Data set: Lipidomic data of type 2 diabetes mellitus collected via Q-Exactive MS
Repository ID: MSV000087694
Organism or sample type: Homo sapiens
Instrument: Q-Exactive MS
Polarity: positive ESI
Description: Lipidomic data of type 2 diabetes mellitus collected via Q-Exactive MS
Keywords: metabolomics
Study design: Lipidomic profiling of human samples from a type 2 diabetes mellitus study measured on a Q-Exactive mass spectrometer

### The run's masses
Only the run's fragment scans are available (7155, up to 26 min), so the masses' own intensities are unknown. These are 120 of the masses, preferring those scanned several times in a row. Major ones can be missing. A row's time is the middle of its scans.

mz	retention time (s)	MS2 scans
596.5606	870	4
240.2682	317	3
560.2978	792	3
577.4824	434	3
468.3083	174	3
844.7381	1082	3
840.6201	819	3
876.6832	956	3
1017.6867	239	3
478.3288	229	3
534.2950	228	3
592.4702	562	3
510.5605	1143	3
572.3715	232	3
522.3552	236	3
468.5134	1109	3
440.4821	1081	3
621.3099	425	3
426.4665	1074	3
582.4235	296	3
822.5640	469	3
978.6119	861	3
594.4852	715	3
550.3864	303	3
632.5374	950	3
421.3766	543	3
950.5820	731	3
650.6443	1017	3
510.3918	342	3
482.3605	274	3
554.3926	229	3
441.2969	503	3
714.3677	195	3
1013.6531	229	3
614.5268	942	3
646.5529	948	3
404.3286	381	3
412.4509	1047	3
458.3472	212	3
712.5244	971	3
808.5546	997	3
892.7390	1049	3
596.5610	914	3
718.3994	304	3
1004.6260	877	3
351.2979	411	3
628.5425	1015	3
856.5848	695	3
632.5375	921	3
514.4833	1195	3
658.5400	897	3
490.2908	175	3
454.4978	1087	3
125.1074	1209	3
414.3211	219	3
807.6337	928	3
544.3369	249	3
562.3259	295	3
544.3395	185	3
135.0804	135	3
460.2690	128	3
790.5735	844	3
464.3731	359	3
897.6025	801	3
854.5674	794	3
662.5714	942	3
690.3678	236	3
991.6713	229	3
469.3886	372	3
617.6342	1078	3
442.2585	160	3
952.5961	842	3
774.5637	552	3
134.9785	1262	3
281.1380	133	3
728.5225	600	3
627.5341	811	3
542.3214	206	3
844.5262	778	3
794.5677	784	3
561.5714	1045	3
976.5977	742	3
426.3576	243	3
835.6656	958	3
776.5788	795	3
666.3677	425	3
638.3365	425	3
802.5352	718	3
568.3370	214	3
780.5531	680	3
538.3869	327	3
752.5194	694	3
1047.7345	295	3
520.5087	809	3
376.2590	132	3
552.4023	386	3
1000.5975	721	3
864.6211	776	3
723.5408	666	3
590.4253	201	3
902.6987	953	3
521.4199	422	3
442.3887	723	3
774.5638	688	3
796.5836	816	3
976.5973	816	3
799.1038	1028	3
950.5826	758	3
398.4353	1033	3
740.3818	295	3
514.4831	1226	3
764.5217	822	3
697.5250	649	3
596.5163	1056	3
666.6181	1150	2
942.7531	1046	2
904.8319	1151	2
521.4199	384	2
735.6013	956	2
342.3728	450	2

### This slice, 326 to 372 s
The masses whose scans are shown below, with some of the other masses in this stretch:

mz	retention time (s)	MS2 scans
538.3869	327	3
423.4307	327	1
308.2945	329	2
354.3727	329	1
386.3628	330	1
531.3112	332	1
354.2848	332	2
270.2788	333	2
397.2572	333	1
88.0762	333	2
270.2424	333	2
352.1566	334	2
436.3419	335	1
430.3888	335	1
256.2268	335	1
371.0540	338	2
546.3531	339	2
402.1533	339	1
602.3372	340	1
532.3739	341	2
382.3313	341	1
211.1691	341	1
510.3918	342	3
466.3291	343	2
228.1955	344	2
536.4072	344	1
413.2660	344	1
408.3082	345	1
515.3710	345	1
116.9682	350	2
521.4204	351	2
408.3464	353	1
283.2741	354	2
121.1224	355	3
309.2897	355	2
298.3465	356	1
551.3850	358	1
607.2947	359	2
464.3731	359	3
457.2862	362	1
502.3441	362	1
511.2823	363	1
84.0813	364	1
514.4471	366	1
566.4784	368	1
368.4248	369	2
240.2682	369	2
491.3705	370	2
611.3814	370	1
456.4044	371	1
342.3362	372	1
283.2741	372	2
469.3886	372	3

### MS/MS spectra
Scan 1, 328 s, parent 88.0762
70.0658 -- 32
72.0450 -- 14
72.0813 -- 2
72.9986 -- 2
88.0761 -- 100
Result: Ion C4H10NO+, likely [M+H]+ of C4H9NO; structure open. Confidence 0.83.
Assigned peaks:
70.0658 C4H8N+
72.0450 C3H6NO+
88.0761 C4H10NO+ precursor

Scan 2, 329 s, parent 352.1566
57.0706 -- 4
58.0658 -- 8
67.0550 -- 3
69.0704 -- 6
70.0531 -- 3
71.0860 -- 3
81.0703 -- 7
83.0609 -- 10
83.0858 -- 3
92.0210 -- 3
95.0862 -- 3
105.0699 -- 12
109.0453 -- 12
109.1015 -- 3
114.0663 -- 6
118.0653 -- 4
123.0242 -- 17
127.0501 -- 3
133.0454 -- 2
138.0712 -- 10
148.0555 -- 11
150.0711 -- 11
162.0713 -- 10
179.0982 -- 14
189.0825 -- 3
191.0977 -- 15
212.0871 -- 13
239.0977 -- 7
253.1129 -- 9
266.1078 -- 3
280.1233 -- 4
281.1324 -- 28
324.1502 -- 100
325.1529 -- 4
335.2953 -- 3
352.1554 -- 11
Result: Fragments with one fitting formula: 114.0663 C4H8N3O+, 105.0699 C8H9+, 83.0609 C4H7N2+, 81.0703 C6H9+, 69.0704 C5H9+. No formula scored well. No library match.

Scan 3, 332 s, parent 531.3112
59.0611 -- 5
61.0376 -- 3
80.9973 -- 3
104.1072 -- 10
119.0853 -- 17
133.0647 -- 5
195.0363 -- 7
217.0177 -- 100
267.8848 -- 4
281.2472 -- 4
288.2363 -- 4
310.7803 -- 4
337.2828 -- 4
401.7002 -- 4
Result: Fragments with one fitting formula: 133.0647 C9H9O+, 104.1072 C5H14NO+. No formula scored well. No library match.

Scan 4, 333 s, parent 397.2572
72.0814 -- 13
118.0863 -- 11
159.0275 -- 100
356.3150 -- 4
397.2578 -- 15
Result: Fragments with one fitting formula: 118.0863 C5H12NO2+, 72.0814 C4H10N+. No formula scored well. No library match.

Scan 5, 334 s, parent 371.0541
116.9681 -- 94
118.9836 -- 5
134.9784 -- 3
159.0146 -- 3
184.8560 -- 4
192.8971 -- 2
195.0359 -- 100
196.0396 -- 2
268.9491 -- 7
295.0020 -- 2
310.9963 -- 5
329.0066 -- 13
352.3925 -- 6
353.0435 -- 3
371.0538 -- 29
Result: Reads as metal adduct ion. Confidence 0.78.

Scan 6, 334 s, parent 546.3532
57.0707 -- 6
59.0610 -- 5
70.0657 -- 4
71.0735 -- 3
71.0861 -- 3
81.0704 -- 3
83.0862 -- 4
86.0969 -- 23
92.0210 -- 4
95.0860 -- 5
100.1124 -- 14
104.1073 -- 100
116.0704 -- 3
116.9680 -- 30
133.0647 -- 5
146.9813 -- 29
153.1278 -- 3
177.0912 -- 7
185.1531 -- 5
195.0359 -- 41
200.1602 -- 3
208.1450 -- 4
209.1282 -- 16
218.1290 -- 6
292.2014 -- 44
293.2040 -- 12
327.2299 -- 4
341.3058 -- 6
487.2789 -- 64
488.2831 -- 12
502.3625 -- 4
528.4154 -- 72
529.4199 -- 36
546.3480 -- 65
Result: Fragments with one fitting formula: 104.1073 C5H14NO+, 100.1124 C6H14N+, 95.0860 C7H11+, 86.0969 C5H12N+. No formula scored well. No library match.

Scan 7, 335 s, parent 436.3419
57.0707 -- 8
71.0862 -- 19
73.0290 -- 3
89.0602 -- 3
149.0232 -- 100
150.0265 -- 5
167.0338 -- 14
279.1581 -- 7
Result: Ion C26H46NO4+, likely [M+NH4]+ of C26H42O4; structure open. Confidence 0.92. Class: Benzene and substituted derivatives.
Candidates for C26H42O4 [M+NH4]+, with the chance of each:
Dinonyl phthalate, CCCCCCCCCOC(=O)c1ccccc1C(=O)OCCCCCCCCC 11%
Octyl decyl phthalate, CCCCCCCCCCOC(=O)c1ccccc1C(=O)OCCCCCCCC 5%
1-O-heptyl 2-O-undecyl benzene-1,2-dicarboxylate, CCCCCCCCCCCOC(=O)c1ccccc1C(=O)OCCCCCCC 4%
bis(2-ethylheptyl) benzene-1,2-dicarboxylate, CCCCCC(CC)COC(=O)c1ccccc1C(=O)OCC(CC)CCCCC 3%
none of these 77%
Assigned peaks:
57.0707 C4H9+
71.0862 C5H11+
149.0232 C8H5O3+
167.0338 C8H7O4+

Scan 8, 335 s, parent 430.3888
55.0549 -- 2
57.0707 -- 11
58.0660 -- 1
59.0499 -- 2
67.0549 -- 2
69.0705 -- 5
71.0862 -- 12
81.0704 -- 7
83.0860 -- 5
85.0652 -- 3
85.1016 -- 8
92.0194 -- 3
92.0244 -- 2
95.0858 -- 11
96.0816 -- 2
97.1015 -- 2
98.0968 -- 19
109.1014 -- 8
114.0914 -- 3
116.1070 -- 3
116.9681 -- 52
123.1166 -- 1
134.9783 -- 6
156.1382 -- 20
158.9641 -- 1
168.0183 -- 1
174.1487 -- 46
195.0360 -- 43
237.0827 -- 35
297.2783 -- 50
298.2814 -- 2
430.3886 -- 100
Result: Ion C25H52NO4+, likely [M+H]+ of C25H51NO4; structure open.

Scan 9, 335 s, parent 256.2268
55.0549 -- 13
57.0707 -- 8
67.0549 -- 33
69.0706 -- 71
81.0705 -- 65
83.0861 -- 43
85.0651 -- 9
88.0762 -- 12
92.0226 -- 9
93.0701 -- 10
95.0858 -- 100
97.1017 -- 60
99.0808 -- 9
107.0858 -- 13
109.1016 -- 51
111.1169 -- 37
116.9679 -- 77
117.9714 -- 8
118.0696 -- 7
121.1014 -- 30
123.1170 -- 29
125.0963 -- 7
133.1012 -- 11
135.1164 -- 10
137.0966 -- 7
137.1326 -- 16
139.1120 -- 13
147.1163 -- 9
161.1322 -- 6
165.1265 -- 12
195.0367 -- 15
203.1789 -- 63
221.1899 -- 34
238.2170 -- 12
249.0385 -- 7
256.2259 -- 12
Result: Ion C15H30NO2+, likely [M+NH4]+ of C15H26O2; structure open. Confidence 0.86.
Assigned peaks:
55.0549 C4H7+
57.0707 C4H9+
67.0549 C5H7+
69.0706 C5H9+
81.0705 C6H9+
83.0861 C6H11+
85.0651 C5H9O+
93.0701 C7H9+
95.0858 C7H11+
97.1017 C7H13+
99.0808 C6H11O+
107.0858 C8H11+
109.1016 C8H13+
111.1169 C8H15+
121.1014 C9H13+
123.1170 C9H15+
125.0963 C8H13O+
133.1012 C10H13+
135.1164 C10H15+
137.0966 C9H13O+
137.1326 C10H17+
139.1120 C9H15O+
161.1322 C12H17+
221.1899 C15H25O+
238.2170 C15H28NO+
256.2259 C15H30NO2+ precursor

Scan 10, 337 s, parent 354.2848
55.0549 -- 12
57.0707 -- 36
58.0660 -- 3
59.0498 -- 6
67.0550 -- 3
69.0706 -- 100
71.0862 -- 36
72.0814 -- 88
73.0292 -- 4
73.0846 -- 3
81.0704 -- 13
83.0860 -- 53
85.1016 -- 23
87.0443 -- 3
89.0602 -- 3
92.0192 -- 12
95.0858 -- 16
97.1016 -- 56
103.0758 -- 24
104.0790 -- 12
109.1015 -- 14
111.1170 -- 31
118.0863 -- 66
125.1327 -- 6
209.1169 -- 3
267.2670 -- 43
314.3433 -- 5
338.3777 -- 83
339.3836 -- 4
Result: Composition C17H40NO6+; not identified further. Confidence 0.97. Class: Organooxygen compounds. A better scan would help confirm this.
Assigned peaks:
55.0549 C4H7+
57.0707 C4H9+
59.0498 C3H7O+
69.0706 C5H9+
71.0862 C5H11+
73.0292 C3H5O2+
81.0704 C6H9+
83.0860 C6H11+
85.1016 C6H13+
95.0858 C7H11+
97.1016 C7H13+
103.0758 C5H11O2+
109.1015 C8H13+
111.1170 C8H15+
125.1327 C9H17+

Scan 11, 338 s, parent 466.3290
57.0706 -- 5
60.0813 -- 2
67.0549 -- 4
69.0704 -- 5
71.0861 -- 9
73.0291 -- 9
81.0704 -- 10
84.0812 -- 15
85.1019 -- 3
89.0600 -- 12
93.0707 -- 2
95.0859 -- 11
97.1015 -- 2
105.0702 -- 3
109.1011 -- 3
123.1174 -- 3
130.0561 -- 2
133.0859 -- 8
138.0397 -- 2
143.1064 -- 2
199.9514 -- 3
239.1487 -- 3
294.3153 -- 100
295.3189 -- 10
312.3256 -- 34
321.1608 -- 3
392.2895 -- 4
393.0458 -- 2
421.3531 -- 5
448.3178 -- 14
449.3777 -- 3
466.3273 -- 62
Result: Fragments with one fitting formula: 133.0859 C6H13O3+, 95.0859 C7H11+, 89.0600 C4H9O2+, 84.0812 C5H10N+, 81.0704 C6H9+, 73.0291 C3H5O2+, 71.0861 C5H11+. No formula scored well. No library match.

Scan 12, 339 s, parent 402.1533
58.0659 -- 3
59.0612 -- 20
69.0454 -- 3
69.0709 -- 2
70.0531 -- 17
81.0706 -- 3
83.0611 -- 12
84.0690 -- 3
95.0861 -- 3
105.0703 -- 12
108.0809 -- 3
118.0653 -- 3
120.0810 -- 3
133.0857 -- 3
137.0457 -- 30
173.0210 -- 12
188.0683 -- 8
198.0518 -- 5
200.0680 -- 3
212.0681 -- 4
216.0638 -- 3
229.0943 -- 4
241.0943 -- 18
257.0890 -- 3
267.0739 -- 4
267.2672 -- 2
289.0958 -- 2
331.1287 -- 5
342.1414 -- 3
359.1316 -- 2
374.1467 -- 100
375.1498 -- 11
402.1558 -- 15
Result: Fragments with one fitting formula: 137.0457 C5H5N4O+, 105.0703 C8H9+, 83.0611 C4H7N2+. No formula scored well. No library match.

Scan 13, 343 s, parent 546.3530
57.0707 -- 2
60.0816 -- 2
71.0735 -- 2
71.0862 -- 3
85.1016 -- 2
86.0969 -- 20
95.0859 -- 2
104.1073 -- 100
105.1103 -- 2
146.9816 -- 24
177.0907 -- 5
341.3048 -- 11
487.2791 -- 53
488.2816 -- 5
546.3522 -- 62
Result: Ion C26H54NNaO7P+, likely [M+Na]+ of C26H54NO7P; structure open. Confidence 0.98. Class: Glycerophospholipids.
Assigned peaks:
86.0969 C5H12N+
104.1073 C5H14NO+
146.9816 C2H5NaO4P+
177.0907 C11H13O2+
341.3048 C21H41O3+
546.3522 C26H54NNaO7P+ precursor

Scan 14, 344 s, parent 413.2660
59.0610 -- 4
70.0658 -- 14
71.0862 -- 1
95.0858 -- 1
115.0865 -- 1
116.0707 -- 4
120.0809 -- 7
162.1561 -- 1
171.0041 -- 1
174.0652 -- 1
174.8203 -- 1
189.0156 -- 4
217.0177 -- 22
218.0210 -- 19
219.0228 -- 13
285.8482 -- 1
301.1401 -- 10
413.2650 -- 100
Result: Fragments with one fitting formula: 120.0809 C8H10N+, 116.0707 C5H10NO2+, 115.0865 C5H11N2O+, 70.0658 C4H8N+, 59.0610 C2H7N2+. No formula scored well. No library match.

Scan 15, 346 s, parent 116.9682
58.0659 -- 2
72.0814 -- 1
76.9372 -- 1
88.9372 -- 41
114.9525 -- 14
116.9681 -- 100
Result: Reads as inorganic or metal-containing ion. Confidence 0.80.

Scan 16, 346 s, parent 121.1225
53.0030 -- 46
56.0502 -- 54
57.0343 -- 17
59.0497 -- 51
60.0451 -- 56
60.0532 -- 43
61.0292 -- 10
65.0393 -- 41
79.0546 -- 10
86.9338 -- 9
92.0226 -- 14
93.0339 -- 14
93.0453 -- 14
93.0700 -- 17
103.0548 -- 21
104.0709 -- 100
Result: No formula scored well. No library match.

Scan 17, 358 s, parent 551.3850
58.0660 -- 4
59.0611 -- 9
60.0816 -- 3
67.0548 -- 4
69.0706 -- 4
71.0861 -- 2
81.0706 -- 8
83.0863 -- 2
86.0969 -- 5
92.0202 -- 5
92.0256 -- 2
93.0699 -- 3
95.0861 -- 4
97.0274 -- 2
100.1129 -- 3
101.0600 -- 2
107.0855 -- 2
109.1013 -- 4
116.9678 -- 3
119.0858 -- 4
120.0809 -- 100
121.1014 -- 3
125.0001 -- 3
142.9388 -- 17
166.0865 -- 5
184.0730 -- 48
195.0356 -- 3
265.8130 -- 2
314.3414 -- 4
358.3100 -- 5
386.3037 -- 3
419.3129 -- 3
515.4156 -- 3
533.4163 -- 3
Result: Fragments with one fitting formula: 120.0809 C8H10N+, 86.0969 C5H12N+. No formula scored well. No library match.

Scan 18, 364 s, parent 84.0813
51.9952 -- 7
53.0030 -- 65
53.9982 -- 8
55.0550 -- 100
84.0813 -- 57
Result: Tentative composition C5H10N+. Confidence 0.88.
Assigned peaks:
55.0550 C4H7+
84.0813 C5H10N+ precursor

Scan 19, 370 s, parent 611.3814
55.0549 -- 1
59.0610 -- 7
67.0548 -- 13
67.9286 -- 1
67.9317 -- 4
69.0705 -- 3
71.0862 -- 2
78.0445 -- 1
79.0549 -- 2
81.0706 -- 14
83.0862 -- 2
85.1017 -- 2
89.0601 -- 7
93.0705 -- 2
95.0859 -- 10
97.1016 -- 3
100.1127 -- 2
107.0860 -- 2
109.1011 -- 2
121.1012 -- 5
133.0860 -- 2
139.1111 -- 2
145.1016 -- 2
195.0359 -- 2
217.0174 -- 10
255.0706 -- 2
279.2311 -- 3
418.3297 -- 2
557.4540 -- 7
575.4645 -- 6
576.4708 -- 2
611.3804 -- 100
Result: Fragments with one fitting formula: 145.1016 C11H13+, 133.0860 C6H13O3+, 121.1012 C9H13+, 109.1011 C8H13+, 107.0860 C8H11+, 100.1127 C6H14N+, 97.1016 C7H13+, 95.0859 C7H11+, 93.0705 C7H9+, 89.0601 C4H9O2+, 85.1017 C6H13+, 83.0862 C6H11+, 81.0706 C6H9+, 79.0549 C6H7+, 71.0862 C5H11+, 69.0705 C5H9+, 67.0548 C5H7+, 59.0610 C2H7N2+. No formula scored well. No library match.

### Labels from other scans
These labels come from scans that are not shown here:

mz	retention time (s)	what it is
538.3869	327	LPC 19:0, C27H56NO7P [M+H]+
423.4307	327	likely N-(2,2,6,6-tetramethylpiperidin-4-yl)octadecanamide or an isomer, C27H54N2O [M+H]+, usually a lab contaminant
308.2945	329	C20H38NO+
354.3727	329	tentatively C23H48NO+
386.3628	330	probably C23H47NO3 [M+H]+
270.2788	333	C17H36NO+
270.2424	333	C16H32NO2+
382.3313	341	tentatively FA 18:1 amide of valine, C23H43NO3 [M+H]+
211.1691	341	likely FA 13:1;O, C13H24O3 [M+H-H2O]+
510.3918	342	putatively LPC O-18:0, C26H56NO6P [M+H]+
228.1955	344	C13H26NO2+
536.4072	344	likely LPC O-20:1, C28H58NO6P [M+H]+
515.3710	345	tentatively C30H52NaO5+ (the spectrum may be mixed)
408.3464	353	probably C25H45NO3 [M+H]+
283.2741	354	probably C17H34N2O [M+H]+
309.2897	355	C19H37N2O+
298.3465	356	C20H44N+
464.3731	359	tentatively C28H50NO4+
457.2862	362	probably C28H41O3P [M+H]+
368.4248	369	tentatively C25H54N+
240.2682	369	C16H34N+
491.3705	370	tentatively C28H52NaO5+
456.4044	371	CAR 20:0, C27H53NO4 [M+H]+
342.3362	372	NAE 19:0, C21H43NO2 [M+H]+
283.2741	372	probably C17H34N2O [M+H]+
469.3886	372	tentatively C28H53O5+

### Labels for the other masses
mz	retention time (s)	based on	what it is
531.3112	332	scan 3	no label
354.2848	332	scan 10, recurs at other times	probably C17H40NO6+ (perhaps background, or a peak's tail)
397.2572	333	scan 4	no label
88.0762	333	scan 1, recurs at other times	probably C4H9NO [M+H]+ (perhaps background, or a peak's tail)
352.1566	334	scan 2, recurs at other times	no label (perhaps background, or a peak's tail)
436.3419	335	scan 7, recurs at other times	probably C26H42O4 [M+NH4]+ (perhaps background, or a peak's tail)
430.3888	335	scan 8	probably C25H51NO4 [M+H]+
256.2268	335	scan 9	probably C15H26O2 [M+NH4]+
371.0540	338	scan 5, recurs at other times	probably a metal adduct ion (perhaps background, or a peak's tail)
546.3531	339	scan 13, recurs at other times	probably C26H54NO7P [M+Na]+ (perhaps background, or a peak's tail)
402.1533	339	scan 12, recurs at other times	no label (perhaps background, or a peak's tail)
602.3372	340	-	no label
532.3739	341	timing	probably [M+Na]+ of the molecule that gives 510.3918 (putatively LPC O-18:0)
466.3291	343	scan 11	no label
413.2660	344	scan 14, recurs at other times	no label (perhaps background, or a peak's tail)
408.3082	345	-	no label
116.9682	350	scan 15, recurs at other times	probably an inorganic or metal-containing ion (perhaps background, or a peak's tail)
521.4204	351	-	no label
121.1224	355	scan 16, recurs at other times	no label (perhaps background, or a peak's tail)
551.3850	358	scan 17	no label
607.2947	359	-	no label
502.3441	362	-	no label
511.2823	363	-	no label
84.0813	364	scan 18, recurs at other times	tentatively C5H10N+ (perhaps background, or a peak's tail)
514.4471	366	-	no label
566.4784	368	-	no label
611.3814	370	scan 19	no label

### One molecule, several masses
- At 342 s, 2 masses probably come from one molecule, putatively LPC O-18:0 (C26H56NO6P): 510.3918 [M+H]+ and 532.3739 [M+Na]+.